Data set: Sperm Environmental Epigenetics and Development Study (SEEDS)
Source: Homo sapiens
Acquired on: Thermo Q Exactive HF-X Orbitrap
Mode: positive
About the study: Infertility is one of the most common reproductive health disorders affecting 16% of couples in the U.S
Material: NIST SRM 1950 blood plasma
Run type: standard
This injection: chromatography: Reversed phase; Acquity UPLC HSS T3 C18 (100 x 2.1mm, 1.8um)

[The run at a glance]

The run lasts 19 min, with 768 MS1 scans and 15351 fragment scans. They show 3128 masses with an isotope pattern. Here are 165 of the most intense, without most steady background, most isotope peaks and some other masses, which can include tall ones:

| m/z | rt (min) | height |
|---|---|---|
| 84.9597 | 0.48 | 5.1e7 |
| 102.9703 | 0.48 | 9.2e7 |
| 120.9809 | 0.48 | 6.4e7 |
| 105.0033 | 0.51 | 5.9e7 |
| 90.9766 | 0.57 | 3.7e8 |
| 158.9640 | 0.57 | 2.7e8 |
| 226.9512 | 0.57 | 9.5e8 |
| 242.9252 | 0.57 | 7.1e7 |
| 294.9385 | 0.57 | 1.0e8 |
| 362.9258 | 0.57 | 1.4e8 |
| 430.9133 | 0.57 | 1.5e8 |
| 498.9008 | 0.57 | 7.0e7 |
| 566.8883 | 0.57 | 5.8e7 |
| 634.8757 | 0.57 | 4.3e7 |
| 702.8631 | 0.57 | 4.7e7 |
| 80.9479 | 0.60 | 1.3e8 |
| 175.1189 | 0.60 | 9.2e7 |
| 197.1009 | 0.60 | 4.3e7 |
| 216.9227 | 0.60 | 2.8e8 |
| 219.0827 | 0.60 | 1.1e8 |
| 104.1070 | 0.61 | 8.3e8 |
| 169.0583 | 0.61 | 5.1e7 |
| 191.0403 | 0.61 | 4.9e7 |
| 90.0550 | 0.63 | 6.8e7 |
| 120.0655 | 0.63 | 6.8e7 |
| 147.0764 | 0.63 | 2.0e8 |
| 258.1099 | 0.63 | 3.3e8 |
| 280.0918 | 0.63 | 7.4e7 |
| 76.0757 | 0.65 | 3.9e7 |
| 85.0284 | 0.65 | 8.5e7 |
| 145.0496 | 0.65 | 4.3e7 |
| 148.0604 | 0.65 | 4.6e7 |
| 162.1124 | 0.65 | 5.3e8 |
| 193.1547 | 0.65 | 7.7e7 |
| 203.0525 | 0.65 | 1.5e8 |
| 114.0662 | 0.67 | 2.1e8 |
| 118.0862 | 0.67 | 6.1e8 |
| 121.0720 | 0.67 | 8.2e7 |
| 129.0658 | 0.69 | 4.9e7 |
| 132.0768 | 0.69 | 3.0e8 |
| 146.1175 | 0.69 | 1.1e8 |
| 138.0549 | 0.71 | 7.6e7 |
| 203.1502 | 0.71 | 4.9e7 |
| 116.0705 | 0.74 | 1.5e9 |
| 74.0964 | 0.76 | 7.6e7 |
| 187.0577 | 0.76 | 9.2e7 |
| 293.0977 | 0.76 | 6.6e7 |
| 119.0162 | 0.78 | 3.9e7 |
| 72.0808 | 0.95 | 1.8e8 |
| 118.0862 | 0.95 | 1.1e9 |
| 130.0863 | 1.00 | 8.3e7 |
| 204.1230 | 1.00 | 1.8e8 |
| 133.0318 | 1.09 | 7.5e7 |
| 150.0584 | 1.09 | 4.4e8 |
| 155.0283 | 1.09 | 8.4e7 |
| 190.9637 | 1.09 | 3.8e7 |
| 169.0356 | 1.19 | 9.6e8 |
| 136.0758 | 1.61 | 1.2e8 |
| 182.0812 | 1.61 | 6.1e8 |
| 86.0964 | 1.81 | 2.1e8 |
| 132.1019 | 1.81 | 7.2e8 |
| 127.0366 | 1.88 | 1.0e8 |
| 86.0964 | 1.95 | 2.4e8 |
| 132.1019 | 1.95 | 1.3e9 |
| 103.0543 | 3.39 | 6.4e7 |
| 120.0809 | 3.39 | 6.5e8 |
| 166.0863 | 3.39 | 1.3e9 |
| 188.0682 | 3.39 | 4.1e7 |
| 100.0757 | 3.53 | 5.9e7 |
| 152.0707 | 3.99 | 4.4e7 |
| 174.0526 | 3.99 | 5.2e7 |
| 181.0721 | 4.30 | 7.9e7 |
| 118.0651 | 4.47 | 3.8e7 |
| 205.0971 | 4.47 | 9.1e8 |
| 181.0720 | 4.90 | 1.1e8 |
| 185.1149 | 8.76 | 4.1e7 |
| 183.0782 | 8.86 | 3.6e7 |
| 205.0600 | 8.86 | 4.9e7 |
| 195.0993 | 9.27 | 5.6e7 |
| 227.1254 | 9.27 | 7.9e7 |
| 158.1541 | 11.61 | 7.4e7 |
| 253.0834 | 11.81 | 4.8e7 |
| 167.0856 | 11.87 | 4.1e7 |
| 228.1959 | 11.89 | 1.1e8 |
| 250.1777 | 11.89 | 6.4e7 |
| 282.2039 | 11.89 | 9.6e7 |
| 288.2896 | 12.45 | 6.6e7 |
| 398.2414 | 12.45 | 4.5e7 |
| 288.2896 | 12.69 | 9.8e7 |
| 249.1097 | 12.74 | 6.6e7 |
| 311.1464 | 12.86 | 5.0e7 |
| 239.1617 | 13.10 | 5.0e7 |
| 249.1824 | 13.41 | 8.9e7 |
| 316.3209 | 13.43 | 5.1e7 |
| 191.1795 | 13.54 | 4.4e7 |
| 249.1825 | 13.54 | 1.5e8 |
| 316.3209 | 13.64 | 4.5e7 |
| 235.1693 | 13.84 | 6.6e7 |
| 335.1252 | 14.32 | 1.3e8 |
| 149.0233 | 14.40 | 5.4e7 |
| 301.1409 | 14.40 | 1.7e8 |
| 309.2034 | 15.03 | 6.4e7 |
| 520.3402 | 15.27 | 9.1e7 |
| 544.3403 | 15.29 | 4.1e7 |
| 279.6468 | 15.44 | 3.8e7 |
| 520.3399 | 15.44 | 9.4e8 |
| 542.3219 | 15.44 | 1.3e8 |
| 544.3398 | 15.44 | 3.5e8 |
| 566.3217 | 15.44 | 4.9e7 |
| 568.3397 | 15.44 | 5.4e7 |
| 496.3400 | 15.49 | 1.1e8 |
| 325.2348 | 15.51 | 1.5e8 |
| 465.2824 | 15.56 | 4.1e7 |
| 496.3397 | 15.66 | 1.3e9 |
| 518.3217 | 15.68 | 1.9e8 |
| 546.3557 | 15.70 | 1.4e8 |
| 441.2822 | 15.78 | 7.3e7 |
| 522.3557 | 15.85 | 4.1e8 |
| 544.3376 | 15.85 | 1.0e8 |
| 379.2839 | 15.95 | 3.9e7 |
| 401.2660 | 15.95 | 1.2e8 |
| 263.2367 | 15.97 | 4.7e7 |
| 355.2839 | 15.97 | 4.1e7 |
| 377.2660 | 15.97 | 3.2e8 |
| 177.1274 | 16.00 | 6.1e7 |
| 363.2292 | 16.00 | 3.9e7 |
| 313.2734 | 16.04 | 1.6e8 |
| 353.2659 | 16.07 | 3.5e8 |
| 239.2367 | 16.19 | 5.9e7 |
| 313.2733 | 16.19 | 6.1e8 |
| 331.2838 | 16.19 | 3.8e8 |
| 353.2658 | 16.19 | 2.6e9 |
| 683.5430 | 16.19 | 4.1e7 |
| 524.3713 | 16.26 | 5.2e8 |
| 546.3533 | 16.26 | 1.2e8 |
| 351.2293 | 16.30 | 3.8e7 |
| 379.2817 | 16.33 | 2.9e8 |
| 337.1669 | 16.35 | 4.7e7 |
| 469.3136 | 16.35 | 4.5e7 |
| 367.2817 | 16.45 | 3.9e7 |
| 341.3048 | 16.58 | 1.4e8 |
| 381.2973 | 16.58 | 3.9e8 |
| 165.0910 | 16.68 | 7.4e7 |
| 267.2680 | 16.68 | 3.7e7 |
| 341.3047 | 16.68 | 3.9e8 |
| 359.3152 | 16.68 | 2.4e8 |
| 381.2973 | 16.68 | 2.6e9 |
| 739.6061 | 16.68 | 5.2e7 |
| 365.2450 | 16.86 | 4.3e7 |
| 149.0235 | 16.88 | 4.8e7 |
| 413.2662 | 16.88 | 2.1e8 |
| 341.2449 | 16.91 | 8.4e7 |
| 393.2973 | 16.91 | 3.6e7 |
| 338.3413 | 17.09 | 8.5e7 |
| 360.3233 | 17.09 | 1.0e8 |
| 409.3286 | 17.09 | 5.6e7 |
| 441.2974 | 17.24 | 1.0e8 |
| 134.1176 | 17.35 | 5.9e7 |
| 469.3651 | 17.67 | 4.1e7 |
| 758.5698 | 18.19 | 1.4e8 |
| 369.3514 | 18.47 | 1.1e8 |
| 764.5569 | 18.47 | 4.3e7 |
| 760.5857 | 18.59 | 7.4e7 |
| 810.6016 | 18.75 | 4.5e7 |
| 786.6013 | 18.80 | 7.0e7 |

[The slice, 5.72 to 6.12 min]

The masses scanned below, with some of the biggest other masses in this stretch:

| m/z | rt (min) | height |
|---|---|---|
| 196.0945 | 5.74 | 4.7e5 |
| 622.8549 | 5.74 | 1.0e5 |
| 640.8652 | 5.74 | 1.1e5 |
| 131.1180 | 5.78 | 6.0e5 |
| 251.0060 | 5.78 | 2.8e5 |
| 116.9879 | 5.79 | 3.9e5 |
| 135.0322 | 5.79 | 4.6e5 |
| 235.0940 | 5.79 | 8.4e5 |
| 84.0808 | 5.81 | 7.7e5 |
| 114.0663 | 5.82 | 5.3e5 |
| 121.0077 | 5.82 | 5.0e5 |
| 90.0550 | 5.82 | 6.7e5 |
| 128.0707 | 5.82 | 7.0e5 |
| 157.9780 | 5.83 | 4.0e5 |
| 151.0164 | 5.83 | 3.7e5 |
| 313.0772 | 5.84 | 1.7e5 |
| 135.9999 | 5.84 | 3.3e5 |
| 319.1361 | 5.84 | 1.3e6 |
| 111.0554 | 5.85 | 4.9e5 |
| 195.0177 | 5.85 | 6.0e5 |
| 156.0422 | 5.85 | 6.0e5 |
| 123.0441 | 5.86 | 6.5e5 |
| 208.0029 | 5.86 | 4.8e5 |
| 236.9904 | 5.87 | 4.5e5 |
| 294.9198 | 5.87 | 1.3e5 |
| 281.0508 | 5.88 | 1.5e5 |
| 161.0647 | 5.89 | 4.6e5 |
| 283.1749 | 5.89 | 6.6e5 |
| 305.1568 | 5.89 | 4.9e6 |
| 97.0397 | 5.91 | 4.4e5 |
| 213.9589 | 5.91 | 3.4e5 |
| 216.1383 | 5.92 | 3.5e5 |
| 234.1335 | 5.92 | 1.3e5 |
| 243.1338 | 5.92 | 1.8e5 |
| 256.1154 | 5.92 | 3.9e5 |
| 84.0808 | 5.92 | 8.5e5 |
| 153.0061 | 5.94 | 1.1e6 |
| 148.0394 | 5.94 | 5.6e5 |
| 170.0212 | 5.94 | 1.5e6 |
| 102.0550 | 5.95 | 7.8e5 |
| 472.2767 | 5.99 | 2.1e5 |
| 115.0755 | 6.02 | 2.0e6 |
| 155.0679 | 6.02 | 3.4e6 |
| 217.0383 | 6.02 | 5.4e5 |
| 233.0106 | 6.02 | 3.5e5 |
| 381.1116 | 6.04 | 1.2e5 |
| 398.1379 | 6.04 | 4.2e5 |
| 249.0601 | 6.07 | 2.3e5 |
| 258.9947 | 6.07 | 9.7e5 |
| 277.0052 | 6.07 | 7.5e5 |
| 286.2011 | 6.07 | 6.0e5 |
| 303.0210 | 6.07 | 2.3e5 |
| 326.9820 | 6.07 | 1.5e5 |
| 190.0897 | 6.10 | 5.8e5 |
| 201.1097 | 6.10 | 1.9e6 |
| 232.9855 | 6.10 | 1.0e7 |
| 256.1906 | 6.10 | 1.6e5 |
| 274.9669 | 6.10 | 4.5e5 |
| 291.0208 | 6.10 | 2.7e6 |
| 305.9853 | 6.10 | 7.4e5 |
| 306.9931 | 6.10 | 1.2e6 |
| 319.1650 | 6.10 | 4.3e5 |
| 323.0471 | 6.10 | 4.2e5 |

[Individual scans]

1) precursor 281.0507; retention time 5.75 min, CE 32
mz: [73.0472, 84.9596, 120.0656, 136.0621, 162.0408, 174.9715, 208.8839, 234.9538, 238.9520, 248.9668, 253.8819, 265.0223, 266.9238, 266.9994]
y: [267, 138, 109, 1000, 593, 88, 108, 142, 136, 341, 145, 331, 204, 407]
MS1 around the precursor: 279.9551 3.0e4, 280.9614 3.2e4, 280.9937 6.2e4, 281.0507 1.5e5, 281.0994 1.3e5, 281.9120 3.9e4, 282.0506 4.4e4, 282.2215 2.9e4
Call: Likely magnesium adduct ion: MgC8H16NO6Cl+. The spectrum may be mixed.

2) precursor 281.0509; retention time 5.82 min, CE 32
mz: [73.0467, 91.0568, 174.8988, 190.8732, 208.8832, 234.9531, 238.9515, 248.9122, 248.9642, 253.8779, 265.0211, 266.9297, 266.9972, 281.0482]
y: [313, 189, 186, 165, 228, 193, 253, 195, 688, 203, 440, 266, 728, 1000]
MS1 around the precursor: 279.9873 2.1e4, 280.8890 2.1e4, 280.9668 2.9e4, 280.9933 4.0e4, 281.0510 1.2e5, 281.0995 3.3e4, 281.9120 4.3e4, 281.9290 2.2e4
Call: Likely inorganic or metal-containing ion. The spectrum may be mixed.

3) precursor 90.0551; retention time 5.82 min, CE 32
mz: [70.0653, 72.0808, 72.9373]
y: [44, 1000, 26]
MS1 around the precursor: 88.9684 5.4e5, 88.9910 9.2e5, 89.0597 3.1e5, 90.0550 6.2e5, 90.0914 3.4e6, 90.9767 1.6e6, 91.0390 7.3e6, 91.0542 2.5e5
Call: Ion formula probably C3H8NO2+. Much of the strong signal is not assigned to this ion. The spectrum may be mixed.

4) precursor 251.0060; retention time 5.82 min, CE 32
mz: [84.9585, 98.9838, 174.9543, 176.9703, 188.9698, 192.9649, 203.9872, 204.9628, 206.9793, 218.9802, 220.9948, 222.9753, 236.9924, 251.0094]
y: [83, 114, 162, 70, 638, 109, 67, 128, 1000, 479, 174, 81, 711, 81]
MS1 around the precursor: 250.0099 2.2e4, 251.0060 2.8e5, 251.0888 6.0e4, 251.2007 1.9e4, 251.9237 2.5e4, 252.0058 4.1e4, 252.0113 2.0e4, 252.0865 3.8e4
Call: Likely inorganic or metal-containing ion.

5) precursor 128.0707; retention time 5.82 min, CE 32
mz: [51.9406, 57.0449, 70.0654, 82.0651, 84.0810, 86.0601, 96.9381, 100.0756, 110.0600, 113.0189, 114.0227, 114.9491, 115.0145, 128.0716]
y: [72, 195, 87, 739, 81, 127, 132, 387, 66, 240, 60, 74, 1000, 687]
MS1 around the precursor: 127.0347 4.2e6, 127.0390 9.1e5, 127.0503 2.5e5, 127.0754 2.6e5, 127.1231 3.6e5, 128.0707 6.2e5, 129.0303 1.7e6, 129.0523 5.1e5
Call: The ion is C6H10NO2+. The spectrum may be mixed.

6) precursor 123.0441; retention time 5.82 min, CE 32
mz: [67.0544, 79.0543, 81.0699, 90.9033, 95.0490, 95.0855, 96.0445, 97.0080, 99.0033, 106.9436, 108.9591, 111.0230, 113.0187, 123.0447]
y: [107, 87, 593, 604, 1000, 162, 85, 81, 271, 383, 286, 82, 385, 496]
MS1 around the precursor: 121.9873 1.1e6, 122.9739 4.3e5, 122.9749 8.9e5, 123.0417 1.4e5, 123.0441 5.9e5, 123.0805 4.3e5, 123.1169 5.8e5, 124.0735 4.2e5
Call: The ion is C7H7O2+. A better scan would help confirm this. The spectrum may be mixed.

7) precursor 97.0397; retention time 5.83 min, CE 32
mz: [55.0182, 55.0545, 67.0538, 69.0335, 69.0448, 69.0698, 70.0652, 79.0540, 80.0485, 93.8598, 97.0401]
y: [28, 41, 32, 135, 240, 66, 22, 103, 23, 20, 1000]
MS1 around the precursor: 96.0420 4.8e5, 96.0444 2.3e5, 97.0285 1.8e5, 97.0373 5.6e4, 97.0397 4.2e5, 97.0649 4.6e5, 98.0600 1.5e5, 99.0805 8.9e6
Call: Likely formula C4H4N2O ([M+H]+, ion C4H5N2O+). The spectrum may be mixed.

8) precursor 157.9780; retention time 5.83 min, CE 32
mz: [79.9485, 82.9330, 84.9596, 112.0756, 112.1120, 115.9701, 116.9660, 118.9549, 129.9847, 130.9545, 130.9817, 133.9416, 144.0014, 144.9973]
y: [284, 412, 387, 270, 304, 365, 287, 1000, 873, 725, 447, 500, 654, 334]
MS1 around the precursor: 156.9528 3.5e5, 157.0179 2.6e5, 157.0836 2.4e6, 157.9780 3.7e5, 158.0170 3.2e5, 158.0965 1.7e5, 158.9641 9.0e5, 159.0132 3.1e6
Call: Likely inorganic or metal-containing ion. The spectrum may be mixed.

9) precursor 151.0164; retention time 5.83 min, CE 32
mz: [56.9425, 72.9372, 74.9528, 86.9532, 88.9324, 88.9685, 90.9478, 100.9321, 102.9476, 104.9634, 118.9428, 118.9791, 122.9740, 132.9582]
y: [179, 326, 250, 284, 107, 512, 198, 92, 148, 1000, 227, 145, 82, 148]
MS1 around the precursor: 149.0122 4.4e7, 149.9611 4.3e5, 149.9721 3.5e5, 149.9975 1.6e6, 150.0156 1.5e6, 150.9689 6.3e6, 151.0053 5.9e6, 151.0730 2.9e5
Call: Likely inorganic or metal-containing ion. The spectrum may be mixed.

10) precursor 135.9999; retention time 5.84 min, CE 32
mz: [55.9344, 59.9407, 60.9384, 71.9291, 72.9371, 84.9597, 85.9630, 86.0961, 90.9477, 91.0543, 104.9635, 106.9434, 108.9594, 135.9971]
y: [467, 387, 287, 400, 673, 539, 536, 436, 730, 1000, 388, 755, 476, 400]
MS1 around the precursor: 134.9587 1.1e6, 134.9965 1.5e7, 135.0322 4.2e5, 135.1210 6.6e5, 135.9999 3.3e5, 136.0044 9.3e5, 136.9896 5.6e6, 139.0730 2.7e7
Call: Likely inorganic or metal-containing ion. The spectrum may be mixed.

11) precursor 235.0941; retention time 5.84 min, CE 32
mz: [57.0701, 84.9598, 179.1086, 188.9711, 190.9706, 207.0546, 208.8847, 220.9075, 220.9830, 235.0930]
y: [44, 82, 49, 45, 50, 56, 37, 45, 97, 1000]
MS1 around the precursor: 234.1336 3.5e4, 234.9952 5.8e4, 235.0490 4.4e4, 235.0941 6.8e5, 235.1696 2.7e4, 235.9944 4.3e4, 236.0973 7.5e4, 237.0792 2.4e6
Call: Ion formula probably C11H16NaO4+. The call may need more than this one scan.

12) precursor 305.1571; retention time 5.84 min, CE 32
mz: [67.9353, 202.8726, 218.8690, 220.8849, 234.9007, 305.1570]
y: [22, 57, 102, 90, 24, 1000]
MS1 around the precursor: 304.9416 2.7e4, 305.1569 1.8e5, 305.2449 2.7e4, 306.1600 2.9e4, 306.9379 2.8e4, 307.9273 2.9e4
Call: The ion is C12H26NaO7+. Another ion of the same compound would help confirm this.

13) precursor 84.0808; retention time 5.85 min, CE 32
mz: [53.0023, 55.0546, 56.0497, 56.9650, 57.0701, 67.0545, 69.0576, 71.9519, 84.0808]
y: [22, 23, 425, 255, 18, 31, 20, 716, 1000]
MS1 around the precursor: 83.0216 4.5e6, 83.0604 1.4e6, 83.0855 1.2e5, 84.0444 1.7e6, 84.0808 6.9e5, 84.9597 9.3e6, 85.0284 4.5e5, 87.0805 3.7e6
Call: The ion is C5H10N+. The spectrum may be mixed.

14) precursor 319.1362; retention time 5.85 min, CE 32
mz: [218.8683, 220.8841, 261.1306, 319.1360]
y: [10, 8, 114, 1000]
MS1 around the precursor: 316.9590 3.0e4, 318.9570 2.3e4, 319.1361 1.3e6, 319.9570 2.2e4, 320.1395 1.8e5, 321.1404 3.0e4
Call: The ion is C12H24NaO8+.
Peaks: 261.1306: C10H22NaO6+; 319.1360: precursor

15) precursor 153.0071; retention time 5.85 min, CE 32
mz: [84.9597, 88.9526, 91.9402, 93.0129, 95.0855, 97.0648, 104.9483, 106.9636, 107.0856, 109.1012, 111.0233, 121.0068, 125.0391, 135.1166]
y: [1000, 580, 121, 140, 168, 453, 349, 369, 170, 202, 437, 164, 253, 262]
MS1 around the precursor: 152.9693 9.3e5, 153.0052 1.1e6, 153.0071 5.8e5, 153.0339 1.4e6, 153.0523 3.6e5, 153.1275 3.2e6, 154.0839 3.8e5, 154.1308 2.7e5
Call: No confident match or formula. The spectrum may be mixed.

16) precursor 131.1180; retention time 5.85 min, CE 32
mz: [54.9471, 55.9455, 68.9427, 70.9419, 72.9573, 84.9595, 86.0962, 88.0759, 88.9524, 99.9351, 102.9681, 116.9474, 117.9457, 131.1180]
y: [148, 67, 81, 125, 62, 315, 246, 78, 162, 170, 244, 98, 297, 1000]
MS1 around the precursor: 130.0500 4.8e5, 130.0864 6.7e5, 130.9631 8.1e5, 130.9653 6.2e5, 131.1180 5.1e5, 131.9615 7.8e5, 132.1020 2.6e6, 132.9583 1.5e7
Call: Likely inorganic or metal-containing ion. The spectrum may be mixed.

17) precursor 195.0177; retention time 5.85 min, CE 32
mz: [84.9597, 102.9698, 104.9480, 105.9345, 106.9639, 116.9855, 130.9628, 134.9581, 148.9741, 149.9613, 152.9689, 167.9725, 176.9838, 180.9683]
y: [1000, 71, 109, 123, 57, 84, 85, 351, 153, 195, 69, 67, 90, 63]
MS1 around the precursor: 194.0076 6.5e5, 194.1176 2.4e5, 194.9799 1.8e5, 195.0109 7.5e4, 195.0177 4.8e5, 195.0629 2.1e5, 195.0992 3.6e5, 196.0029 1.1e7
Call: Likely inorganic or metal-containing ion. The spectrum may be mixed.

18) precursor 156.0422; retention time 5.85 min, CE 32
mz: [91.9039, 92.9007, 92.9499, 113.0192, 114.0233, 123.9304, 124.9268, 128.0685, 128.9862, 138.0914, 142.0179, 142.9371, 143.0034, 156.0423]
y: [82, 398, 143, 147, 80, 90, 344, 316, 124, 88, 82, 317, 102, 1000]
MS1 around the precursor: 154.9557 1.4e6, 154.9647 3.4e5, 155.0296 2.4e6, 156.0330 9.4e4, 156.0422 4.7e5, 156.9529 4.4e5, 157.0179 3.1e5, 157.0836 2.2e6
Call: Unassigned. The spectrum may be mixed.

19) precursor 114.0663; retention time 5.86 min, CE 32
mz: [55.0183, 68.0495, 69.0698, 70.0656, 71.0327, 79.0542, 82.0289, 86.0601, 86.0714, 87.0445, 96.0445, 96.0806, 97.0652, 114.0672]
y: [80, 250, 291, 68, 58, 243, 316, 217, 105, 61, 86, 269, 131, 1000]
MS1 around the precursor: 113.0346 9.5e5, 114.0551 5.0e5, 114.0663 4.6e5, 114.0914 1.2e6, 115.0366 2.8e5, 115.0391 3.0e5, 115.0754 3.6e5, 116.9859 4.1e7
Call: Ion formula probably C4H8N3O+. The spectrum may be mixed.

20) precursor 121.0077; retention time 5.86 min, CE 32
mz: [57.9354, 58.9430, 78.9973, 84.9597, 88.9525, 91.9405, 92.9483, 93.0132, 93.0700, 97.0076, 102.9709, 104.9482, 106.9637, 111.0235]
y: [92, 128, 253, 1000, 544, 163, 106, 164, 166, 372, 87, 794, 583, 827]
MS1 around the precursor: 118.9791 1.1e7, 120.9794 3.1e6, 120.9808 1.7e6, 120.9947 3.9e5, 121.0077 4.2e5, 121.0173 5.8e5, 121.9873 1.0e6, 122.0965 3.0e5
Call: Likely inorganic or metal-containing ion. The spectrum may be mixed.

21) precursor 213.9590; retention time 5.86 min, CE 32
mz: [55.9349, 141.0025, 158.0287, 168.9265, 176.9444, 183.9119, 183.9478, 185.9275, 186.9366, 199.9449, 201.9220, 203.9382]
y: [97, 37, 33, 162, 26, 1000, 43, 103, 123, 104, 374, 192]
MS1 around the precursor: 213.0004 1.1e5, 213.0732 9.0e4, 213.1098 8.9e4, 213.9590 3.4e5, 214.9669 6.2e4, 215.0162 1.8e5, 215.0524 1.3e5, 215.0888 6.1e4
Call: Likely inorganic or metal-containing ion.

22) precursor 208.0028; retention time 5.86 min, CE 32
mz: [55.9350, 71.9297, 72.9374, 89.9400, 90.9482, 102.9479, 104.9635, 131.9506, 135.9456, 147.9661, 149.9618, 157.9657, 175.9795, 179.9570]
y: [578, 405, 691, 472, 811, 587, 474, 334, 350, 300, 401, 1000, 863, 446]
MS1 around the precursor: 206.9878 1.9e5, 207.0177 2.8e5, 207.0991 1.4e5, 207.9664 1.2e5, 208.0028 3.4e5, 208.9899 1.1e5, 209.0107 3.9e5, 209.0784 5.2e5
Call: Likely inorganic or metal-containing ion.

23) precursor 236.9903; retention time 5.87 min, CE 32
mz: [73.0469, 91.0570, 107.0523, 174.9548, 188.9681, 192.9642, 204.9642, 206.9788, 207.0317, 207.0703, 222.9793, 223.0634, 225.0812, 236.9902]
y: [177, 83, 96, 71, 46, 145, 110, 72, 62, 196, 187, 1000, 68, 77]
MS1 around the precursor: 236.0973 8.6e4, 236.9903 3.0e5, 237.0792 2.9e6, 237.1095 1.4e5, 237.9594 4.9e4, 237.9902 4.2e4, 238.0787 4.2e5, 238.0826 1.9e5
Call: Likely siloxane background ion. The spectrum may be mixed.

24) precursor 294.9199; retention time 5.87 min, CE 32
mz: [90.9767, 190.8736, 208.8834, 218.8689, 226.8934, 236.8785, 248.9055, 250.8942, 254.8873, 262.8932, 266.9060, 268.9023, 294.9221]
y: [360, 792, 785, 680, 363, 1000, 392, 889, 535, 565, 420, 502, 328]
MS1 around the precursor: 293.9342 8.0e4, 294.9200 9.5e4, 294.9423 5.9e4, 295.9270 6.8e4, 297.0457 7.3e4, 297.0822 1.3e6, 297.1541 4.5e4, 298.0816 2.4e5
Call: Likely inorganic or metal-containing ion.

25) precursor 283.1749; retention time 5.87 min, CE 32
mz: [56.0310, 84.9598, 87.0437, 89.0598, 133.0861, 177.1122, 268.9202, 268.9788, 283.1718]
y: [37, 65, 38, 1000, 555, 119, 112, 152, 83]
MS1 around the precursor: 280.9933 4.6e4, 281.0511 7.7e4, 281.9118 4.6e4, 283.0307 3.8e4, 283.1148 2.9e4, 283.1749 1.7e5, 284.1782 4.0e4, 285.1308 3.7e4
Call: [M+H]+ of C12H26O7, probably Hexaethylene glycol, OCCOCCOCCOCCOCCOCCO. Likely class: Organooxygen compounds.
Ranked candidates for C12H26O7 [M+H]+: Hexaethylene glycol, OCCOCCOCCOCCOCCOCCO, p=81%; none of these, p=19%
Peaks: 89.0598: C4H9O2+ from *CCOCCO; 133.0861: C6H13O3+ from *CCOCCOCCO; 177.1122: C8H17O4+ from *CCOCCOCCOCCO

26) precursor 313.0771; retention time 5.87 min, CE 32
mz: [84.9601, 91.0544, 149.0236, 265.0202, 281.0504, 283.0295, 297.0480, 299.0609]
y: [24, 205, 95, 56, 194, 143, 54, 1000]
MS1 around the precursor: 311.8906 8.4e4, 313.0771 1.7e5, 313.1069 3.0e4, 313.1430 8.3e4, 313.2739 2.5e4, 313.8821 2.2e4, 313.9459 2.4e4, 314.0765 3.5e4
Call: Precursor loses CH4O to 281.0504. Low-mass fragments fit 91.0544 C7H7+.

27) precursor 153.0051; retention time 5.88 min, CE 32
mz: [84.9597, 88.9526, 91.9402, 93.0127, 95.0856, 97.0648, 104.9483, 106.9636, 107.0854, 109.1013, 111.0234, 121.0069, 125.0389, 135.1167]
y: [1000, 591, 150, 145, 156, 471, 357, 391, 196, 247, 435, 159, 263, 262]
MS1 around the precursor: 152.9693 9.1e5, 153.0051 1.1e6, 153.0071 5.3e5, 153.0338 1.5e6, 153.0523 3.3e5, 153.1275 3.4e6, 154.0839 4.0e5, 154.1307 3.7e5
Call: Precursor loses C2H6O to 106.9636. The spectrum may be mixed.

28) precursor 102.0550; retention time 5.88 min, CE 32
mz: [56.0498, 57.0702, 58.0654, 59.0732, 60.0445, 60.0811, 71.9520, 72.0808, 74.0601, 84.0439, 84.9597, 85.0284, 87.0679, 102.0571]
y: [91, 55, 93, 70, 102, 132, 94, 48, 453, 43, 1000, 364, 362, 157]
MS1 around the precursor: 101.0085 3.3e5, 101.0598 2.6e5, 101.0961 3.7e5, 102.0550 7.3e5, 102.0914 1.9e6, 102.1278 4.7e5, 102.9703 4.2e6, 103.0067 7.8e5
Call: Likely formula C4H7NO2 ([M+H]+, ion C4H8NO2+). The spectrum may be mixed.

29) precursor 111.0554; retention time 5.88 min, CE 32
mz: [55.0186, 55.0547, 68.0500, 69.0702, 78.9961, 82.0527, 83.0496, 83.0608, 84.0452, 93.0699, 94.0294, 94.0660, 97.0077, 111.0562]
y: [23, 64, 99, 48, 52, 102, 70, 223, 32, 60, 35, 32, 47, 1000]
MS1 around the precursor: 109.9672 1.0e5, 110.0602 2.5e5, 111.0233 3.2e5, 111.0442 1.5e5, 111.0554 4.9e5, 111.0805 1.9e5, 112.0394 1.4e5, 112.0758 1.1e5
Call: Likely formula C5H6N2O ([M+H]+, ion C5H7N2O+). The spectrum may be mixed.
Ranked candidates for C5H6N2O [M+H]+: Imidazole-4-acetaldehyde, O=CCc1c[nH]cn1, p=44%; none of these, p=56%
Peaks: 55.0186: C3H3O+; 55.0547: C4H7+; 68.0500: C4H6N+; 83.0608: C4H7N2+; 84.0452: C4H6NO+; 94.0294: C5H4NO+; 111.0562: precursor

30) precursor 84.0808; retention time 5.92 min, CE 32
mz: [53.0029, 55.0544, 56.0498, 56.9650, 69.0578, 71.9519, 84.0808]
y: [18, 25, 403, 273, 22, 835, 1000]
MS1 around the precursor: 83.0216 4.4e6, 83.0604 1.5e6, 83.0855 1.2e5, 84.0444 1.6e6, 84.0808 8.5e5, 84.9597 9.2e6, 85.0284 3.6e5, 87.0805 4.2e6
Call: The ion is C5H10N+. The spectrum may be mixed.

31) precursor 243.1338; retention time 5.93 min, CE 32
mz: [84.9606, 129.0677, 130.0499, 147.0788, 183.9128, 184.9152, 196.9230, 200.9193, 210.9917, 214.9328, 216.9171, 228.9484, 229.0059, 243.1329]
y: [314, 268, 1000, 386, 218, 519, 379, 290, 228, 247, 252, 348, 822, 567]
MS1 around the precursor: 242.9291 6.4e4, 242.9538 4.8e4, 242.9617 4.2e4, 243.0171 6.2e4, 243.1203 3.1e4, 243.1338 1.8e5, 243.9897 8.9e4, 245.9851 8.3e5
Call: Ion formula probably C11H19N2O4+. Much of the strong signal is not assigned to this ion. The spectrum may be mixed.

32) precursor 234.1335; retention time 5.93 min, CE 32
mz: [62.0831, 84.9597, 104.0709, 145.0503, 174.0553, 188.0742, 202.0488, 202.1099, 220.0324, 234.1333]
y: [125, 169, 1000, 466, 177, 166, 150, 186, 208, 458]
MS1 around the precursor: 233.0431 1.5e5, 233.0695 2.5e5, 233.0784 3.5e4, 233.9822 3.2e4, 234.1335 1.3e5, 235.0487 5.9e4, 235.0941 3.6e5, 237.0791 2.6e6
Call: Likely formula C10H19NO5 ([M+H]+, ion C10H20NO5+). Likely class: Carboxylic acids and derivatives.
Ranked candidates for C10H19NO5 [M+H]+: Hopantenic acid, CC(C)(CO)C(O)C(=O)NCCCC(=O)O, p=49%; none of these, p=51%
Peaks: 104.0709: C4H10NO2+; 145.0503: C6H9O4+; 234.1333: precursor

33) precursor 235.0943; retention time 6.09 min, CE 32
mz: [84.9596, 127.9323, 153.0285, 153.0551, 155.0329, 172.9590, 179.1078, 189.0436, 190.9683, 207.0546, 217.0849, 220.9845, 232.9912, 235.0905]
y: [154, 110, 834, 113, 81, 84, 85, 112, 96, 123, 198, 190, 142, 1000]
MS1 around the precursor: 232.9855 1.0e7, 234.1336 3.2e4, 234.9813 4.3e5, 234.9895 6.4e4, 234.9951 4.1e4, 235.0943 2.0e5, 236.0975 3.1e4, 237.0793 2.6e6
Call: Low-mass fragments fit 153.0551 C8H9O3+. The spectrum may be mixed.

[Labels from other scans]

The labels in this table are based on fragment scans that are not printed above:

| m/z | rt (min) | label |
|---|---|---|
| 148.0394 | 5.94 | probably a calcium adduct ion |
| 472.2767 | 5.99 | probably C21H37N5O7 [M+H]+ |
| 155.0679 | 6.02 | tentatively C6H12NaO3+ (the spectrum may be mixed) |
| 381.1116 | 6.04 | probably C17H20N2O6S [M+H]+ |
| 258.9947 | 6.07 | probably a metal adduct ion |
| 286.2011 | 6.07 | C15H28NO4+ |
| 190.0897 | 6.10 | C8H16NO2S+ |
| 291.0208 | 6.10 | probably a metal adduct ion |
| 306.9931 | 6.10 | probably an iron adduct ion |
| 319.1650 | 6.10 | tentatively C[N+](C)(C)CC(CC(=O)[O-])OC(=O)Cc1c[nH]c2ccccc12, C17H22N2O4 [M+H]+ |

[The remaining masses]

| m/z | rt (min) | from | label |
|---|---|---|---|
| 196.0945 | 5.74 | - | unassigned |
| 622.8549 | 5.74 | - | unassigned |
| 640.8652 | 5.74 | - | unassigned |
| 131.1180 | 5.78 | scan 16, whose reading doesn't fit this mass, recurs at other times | unassigned (perhaps background, or a peak's tail) |
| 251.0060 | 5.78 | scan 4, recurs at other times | probably an inorganic or metal-containing ion (perhaps background, or a peak's tail) |
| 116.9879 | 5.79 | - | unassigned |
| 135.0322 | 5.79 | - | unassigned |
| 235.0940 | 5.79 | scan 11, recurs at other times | tentatively C11H16NaO4+ (perhaps background, or a peak's tail) |
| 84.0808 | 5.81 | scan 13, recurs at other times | probably C5H10N+ (the spectrum may be mixed) (perhaps background, or a peak's tail) |
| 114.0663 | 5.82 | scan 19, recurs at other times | tentatively C4H8N3O+ (the spectrum may be mixed) (perhaps background, or a peak's tail) |
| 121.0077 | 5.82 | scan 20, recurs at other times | probably an inorganic or metal-containing ion (perhaps background, or a peak's tail) |
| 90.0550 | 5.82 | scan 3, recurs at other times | tentatively C3H8NO2+ (the spectrum may be mixed) (perhaps background, or a peak's tail) |
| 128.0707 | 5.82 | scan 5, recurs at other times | probably C6H10NO2+ (the spectrum may be mixed) (perhaps background, or a peak's tail) |
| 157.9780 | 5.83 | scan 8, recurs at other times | probably an inorganic or metal-containing ion (perhaps background, or a peak's tail) |
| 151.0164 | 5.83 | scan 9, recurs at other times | probably an inorganic or metal-containing ion (perhaps background, or a peak's tail) |
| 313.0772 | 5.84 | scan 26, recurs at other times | unassigned (perhaps background, or a peak's tail) |
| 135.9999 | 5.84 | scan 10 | probably an inorganic or metal-containing ion |
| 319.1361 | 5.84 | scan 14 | C12H24NaO8+ |
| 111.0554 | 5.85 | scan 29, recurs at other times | probably C5H6N2O [M+H]+ (the spectrum may be mixed) (perhaps background, or a peak's tail) |
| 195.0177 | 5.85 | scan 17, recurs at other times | probably an inorganic or metal-containing ion (perhaps background, or a peak's tail) |
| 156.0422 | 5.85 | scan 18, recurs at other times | unassigned (perhaps background, or a peak's tail) |
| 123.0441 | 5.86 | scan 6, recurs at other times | probably C7H7O2+ (the spectrum may be mixed) (perhaps background, or a peak's tail) |
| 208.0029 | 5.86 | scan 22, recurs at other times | probably an inorganic or metal-containing ion (perhaps background, or a peak's tail) |
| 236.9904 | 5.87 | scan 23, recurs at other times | probably a siloxane background ion (perhaps background, or a peak's tail) |
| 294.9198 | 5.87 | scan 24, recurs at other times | probably an inorganic or metal-containing ion (perhaps background, or a peak's tail) |
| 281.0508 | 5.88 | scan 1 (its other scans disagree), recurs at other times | probably a magnesium adduct ion (perhaps background, or a peak's tail) |
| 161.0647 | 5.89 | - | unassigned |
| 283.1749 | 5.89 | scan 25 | likely Hexaethylene glycol, C12H26O7 [M+H]+, usually a lab contaminant |
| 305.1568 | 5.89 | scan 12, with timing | probably [M+Na]+ of the molecule that gives 283.1749 (likely Hexaethylene glycol), usually a lab contaminant |
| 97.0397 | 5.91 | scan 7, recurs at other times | probably C4H4N2O [M+H]+ (the spectrum may be mixed) (perhaps background, or a peak's tail) |
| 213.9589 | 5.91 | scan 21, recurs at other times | probably an inorganic or metal-containing ion (perhaps background, or a peak's tail) |
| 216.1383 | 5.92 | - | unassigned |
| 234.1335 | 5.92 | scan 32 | probably C10H19NO5 [M+H]+ |
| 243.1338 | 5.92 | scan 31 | tentatively C11H19N2O4+ (the spectrum may be mixed) |
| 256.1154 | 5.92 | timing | probably [M+Na]+ of the molecule that gives 234.1335 (C10H19NO5) |
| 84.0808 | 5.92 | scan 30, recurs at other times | probably C5H10N+ (the spectrum may be mixed) (perhaps background, or a peak's tail) |
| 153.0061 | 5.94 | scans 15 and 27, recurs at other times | unassigned (perhaps background, or a peak's tail) |
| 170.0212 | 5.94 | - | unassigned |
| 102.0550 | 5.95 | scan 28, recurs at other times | probably C4H7NO2 [M+H]+ (the spectrum may be mixed) (perhaps background, or a peak's tail) |
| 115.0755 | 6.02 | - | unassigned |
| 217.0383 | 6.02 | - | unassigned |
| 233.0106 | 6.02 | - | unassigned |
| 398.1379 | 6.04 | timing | probably [M+NH4]+ of the molecule that gives 381.1116 (C17H20N2O6S) |
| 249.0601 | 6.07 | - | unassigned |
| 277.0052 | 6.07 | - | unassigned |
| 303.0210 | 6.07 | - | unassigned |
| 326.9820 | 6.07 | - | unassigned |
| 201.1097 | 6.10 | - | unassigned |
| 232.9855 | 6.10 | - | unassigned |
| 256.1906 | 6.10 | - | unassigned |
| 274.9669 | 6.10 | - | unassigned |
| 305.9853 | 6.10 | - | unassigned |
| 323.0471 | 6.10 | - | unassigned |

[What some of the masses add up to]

- At 5.89 min, 2 masses probably come from one molecule, likely Hexaethylene glycol (C12H26O7), usually a lab contaminant: 283.1749 [M+H]+ and 305.1568 [M+Na]+.
- At 5.92 min, 2 masses probably come from one molecule, C10H19NO5: 234.1335 [M+H]+ and 256.1154 [M+Na]+.
- At 6.04 min, 2 masses probably come from one molecule, C17H20N2O6S: 381.1116 [M+H]+ and 398.1379 [M+NH4]+.